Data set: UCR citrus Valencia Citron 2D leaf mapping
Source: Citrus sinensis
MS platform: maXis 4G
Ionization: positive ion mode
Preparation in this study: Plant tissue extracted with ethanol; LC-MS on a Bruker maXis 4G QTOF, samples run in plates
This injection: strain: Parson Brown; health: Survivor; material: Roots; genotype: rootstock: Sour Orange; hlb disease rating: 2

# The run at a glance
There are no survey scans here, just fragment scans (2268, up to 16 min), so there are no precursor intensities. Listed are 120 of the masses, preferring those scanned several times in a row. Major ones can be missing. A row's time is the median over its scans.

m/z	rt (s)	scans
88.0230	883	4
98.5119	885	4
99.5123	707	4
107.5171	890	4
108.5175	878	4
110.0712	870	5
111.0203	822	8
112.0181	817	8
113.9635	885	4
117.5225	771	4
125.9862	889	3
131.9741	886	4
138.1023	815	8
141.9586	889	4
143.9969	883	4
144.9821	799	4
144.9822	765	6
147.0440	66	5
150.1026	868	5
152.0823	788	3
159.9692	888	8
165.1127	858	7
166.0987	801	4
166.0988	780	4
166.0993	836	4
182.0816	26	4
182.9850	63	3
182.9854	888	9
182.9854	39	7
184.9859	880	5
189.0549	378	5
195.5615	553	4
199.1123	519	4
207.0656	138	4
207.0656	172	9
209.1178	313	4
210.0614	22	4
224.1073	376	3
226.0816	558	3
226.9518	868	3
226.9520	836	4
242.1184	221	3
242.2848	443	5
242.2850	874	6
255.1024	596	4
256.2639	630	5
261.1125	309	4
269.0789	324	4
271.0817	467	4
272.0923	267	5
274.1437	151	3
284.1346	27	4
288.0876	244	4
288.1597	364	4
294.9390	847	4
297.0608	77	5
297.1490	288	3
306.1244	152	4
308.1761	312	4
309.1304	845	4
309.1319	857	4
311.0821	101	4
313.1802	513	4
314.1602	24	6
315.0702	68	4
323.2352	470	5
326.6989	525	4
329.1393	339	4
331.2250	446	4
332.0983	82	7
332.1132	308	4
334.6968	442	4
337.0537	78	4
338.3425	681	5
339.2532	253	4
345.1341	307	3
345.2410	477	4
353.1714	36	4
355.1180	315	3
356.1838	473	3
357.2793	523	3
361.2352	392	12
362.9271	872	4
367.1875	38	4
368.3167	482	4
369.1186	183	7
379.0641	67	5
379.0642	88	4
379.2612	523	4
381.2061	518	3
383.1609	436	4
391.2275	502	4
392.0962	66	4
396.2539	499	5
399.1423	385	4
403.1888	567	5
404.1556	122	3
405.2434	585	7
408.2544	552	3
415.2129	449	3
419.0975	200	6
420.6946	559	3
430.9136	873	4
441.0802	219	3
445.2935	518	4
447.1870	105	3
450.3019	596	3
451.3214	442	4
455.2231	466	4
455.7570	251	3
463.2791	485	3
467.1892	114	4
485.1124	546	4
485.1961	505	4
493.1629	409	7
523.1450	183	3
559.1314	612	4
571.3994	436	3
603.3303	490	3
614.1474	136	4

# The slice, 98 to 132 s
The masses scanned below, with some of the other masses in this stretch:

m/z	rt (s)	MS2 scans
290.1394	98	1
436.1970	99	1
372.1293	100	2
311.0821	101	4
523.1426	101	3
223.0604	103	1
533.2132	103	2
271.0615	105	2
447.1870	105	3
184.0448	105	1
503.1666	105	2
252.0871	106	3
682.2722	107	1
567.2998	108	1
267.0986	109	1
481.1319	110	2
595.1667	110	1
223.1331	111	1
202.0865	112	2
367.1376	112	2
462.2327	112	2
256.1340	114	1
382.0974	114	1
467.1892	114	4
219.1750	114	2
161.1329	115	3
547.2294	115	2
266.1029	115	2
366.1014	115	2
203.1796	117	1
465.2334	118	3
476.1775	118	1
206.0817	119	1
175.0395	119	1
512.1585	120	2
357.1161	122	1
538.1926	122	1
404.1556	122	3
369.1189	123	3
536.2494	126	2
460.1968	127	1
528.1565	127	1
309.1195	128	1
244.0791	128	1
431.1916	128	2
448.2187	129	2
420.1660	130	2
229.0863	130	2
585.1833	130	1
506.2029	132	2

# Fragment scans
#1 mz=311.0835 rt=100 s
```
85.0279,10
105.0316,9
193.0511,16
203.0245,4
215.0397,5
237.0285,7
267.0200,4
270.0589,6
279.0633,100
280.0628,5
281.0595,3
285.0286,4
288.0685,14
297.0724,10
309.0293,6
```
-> Likely metal adduct ion. Confidence 0.61.

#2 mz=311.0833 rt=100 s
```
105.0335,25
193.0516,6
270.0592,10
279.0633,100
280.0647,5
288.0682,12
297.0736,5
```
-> Likely metal adduct ion. Confidence 0.61.

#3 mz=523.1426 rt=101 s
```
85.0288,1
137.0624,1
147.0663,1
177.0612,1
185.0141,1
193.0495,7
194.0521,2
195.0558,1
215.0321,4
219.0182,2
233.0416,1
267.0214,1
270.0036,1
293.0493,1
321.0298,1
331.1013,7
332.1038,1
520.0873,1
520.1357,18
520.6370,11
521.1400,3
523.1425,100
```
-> Ion formula C22H28NaO13+; adduct and structure open.

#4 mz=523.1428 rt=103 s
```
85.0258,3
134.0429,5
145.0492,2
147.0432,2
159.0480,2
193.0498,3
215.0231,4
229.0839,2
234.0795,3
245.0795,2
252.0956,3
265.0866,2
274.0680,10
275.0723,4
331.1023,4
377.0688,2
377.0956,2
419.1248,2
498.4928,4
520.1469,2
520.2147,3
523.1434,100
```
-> Ion formula C22H28NaO13+; adduct and structure open. A better scan would help confirm this.

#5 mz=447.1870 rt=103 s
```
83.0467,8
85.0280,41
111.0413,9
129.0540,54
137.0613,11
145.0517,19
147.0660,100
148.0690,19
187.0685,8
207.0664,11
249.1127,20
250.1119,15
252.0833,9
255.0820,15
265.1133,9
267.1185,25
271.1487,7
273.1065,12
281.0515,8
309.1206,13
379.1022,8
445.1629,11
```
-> Ion formula C20H31O11+; adduct and structure open. A better scan would help confirm this. Confidence 0.94.
Peaks:
- 249.1127: C14H17O4+
- 147.0660: C6H11O4+
- 129.0540: C6H9O3+
- 85.0280: C4H5O2+

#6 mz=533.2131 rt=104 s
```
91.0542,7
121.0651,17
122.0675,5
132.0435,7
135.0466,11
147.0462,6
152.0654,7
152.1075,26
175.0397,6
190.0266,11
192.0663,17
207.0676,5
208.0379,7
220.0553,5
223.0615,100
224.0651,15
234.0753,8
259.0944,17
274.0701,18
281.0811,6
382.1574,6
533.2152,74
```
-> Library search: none. No confident formula. Fragments with one fitting formula: 152.1075 C9H14NO+, 121.0651 C8H9O+, 91.0542 C7H7+.

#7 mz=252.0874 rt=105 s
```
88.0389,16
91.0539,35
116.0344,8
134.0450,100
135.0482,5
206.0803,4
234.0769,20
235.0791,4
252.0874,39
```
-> C12H13NO5, seen as [M+H]+. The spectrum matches Phenylacetylaspartic acid, O=C(O)CC(NC(=O)Cc1ccccc1)C(=O)O (MSI level 2). Class: Organic acids and derivatives / Carboxylic acids and derivatives.
Peaks:
- 252.0874: C12H14NO5+ (precursor)
- 234.0769: C12H12NO4+ (loss of H2O)
- 206.0803: C11H12NO3+ (loss of CH2O2)
- 134.0450: C4H8NO4+ (*NC(CC(=O)O)C(=O)O)
- 116.0344: C4H6NO3+
- 91.0539: C7H7+ benzyl/tropylium
- 88.0389: C3H6NO2+

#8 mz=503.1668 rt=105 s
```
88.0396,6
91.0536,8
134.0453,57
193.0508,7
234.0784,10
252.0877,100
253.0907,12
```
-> Elutes with scan 7, and together they fit one molecule, C12H13NO5, as [M+H]+ there and [2M+H]+ here. So this ion is probably C24H27N2O10+.

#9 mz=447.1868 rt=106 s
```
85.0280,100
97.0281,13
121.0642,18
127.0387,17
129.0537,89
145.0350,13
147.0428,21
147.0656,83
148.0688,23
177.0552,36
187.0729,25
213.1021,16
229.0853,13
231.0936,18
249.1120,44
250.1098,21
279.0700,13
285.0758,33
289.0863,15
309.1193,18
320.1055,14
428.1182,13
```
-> Ion formula C20H31O11+; adduct and structure open. Confidence 0.95.
Peaks:
- 279.0700: C10H15O9+
- 249.1120: C14H17O4+
- 229.0853: C14H13O3+
- 177.0552: C10H9O3+
- 147.0656: C6H11O4+
- 129.0537: C6H9O3+
- 127.0387: C6H7O3+
- 121.0642: C8H9O+
- 97.0281: C5H5O2+
- 85.0280: C4H5O2+

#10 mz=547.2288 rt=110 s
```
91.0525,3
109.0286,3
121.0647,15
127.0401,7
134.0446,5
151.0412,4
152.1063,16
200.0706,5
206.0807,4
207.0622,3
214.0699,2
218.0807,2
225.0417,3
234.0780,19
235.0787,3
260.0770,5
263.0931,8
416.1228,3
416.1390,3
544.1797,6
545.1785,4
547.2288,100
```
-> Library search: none. No confident formula. Fragments with one fitting formula: 121.0647 C8H9O+, 109.0286 C6H5O2+.

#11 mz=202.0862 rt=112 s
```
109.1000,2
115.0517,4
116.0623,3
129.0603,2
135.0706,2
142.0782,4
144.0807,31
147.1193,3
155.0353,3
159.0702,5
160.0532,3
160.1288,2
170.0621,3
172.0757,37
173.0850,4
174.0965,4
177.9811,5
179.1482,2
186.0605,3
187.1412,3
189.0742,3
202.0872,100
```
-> Ion C12H12NO2+, likely [M+H]+ of C12H11NO2; structure open. A better scan would help confirm this. Confidence 0.76.
Peaks:
- 202.0872: C12H12NO2+ (precursor)
- 172.0757: C11H10NO+ (loss of CH2O)
- 144.0807: C10H10N+ (loss of C2H2O2)
- 142.0782: C11H10+•

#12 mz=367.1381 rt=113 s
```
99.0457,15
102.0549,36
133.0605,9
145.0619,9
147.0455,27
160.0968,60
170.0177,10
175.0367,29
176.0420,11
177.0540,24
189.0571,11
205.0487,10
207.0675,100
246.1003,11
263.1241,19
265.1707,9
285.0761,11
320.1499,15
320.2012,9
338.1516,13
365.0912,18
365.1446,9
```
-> Ion formula probably C16H24NaO8+. A better scan would help confirm this.

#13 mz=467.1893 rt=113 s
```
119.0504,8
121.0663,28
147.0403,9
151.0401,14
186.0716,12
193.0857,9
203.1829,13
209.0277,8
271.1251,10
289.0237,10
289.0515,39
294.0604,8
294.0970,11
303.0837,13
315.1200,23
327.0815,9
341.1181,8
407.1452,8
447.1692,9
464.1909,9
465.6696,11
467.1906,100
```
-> Ion formula probably C21H32NaO10+. Another ion of the same compound would help confirm this.

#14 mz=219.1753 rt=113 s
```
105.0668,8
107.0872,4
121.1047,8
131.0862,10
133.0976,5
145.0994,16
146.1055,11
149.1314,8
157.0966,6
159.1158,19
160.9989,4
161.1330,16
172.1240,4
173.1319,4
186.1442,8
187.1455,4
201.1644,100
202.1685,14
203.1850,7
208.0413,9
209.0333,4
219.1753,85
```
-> Ion formula C15H23O+; adduct and structure open. A better scan would help confirm this. Confidence 0.98.
Peaks:
- 219.1753: C15H23O+ (precursor)
- 201.1644: C15H21+ (loss of H2O)
- 173.1319: C13H17+ (loss of C2H6O)
- 161.1330: C12H17+ (loss of C3H6O)
- 159.1158: C12H15+ (loss of C3H8O)
- 149.1314: C11H17+ (loss of C4H6O)
- 131.0862: C10H11+ (loss of C5H12O)

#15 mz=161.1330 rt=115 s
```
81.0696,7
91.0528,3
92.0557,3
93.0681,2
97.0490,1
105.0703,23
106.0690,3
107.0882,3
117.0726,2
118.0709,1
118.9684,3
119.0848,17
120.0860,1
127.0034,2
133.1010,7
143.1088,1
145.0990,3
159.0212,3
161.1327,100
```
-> Ion formula C12H17+; adduct and structure open. A better scan would help confirm this. Confidence 0.97.
Peaks:
- 161.1327: C12H17+ (precursor)
- 133.1010: C10H13+ (loss of C2H4)
- 119.0848: C9H11+ (loss of C3H6)
- 105.0703: C8H9+ (loss of C4H8)
- 81.0696: C6H9+ (loss of C6H8)

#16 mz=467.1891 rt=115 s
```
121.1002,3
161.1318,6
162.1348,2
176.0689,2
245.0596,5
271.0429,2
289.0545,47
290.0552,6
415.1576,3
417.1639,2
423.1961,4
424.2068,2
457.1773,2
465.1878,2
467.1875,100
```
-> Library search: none. No confident formula. Fragments with one fitting formula: 161.1318 C12H17+.

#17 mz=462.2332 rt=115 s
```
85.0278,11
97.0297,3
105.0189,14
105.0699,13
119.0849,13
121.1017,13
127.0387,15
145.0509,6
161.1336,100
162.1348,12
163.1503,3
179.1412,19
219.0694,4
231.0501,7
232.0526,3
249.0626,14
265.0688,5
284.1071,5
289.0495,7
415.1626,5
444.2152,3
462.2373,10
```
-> Ion formula probably C21H36NO10+. A better scan would help confirm this.

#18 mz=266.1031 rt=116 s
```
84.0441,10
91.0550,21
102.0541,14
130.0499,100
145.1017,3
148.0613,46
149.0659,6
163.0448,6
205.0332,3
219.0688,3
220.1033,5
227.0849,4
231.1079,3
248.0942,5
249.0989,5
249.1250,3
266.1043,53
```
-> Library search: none. No confident formula. Fragments with one fitting formula: 130.0499 C5H8NO3+, 84.0441 C4H6NO+.

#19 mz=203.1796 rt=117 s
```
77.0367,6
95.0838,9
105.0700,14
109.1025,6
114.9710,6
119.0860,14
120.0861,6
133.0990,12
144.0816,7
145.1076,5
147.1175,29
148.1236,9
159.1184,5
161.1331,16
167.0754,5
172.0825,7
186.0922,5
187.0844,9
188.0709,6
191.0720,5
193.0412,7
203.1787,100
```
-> Ion formula C15H23+; adduct and structure open.

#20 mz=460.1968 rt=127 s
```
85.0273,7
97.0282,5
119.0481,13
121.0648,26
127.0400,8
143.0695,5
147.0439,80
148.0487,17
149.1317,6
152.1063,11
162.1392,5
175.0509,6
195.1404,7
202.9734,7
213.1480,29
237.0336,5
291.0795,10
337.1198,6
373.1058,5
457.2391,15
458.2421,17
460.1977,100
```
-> Ion formula probably C24H30NO8+. Confidence 0.58.
Peaks:
- 460.1977: C24H30NO8+ (precursor)
- 213.1480: C12H21O3+
- 152.1063: C9H14NO+
- 149.1317: C11H17+
- 147.0439: C9H7O2+
- 143.0695: C7H11O3+
- 121.0648: C8H9O+
- 97.0282: C5H5O2+

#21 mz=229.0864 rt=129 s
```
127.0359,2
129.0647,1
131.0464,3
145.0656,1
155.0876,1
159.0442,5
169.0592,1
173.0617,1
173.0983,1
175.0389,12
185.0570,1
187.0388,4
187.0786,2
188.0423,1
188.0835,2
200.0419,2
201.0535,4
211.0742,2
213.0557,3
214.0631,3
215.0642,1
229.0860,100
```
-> Ion formula C14H13O3+; adduct and structure open. Possibly formed in the source. Confidence 1.00.
Peaks:
- 229.0860: C14H13O3+ (precursor)
- 214.0631: C13H10O3+•
- 188.0835: C12H12O2+•
- 187.0388: C11H7O3+ (loss of C3H6)
- 175.0389: C10H7O3+ (loss of C4H6)
- 159.0442: C10H7O2+ (loss of C4H6O)
- 145.0656: C10H9O+ (loss of C4H4O2)

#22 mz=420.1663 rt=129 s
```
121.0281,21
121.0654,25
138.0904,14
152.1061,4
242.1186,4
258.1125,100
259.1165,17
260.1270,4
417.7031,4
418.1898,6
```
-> Ion C21H26NO8+, likely [M+H]+ of C21H25NO8; structure open. Confidence 0.99. Class: Organooxygen compounds.
Candidates for C21H25NO8 [M+H]+, with the chance of each:
- O=C(NCCc1ccc(O)cc1)c1ccccc1OC1OC(CO)C(O)C(O)C1O (in silico), p=0.14
- O=C(NCCc1ccc(OC2OC(CO)C(O)C(O)C2O)cc1)c1ccc(O)cc1 (in silico), p=0.04
- O=C(NCCc1ccc(O)cc1)c1ccc(OC2OC(CO)C(O)C(O)C2O)cc1 (in silico), p=0.03
- none of these, p=0.79
Peaks:
- 260.1270: C15H18NO3+
- 258.1125: C15H16NO3+
- 138.0904: C8H12NO+
- 121.0654: C8H9O+
- 121.0281: C7H5O2+

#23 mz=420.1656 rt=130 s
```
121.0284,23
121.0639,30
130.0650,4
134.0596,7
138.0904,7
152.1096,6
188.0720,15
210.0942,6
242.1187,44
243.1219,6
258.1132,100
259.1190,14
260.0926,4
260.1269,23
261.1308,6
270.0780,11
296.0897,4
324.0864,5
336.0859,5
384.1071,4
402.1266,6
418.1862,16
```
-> Ion C21H26NO8+, likely [M+H]+ of C21H25NO8; structure open. Confidence 0.95. Class: Organooxygen compounds.
Candidates for C21H25NO8 [M+H]+, with the chance of each:
- O=C(NCCc1ccc(O)cc1)c1ccccc1OC1OC(CO)C(O)C(O)C1O (in silico), p=0.14
- O=C(NCCc1ccc(OC2OC(CO)C(O)C(O)C2O)cc1)c1ccc(O)cc1 (in silico), p=0.04
- O=C(NCCc1ccc(O)cc1)c1ccc(OC2OC(CO)C(O)C(O)C2O)cc1 (in silico), p=0.03
- none of these, p=0.79
Peaks:
- 336.0859: C19H14NO5+
- 324.0864: C18H14NO5+
- 258.1132: C15H16NO3+
- 138.0904: C8H12NO+
- 134.0596: C8H8NO+
- 121.0639: C8H9O+
- 121.0284: C7H5O2+

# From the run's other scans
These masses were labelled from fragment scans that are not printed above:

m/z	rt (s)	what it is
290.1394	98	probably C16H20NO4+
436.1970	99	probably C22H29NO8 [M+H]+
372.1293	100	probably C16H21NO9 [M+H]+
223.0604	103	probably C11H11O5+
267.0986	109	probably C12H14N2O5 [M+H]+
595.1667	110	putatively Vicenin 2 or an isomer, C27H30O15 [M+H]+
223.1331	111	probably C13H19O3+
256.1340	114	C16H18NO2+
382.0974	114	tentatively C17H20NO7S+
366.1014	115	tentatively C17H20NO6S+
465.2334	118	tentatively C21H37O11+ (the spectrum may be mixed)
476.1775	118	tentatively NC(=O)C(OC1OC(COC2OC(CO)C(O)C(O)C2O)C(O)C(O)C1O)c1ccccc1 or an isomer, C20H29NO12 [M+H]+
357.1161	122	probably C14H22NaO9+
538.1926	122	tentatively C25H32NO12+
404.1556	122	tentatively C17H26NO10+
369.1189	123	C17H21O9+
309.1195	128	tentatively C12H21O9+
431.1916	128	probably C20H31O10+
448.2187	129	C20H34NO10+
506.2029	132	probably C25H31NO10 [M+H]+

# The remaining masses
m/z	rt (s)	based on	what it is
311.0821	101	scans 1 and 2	probably a metal adduct ion
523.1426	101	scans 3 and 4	probably C22H28NaO13+
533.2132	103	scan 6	no label
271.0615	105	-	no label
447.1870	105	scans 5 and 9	probably C20H31O11+
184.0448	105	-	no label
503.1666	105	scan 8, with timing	probably [2M+H]+ of the molecule that gives 252.0871 (putatively Phenylacetylaspartic acid)
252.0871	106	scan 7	putatively Phenylacetylaspartic acid, C12H13NO5 [M+H]+
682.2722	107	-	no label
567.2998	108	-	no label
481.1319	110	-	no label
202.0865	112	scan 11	probably C12H11NO2 [M+H]+
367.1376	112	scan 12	tentatively C16H24NaO8+
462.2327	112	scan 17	tentatively C21H36NO10+
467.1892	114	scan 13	tentatively C21H32NaO10+
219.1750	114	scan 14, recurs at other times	probably C15H23O+ (perhaps background, or a peak's tail)
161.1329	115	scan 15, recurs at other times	probably C12H17+ (perhaps background, or a peak's tail)
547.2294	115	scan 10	no label
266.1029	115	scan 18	no label
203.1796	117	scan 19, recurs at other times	probably C15H23+ (perhaps background, or a peak's tail)
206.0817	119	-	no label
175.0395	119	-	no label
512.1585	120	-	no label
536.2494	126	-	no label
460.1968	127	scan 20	tentatively C24H30NO8+
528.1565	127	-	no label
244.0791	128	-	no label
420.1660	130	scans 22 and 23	probably C21H25NO8 [M+H]+
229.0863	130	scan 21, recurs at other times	C14H13O3+ (perhaps background, or a peak's tail)
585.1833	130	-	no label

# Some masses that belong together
- At 106 s, 2 masses probably come from one molecule, putatively Phenylacetylaspartic acid (C12H13NO5): 252.0871 [M+H]+ and 503.1666 [2M+H]+.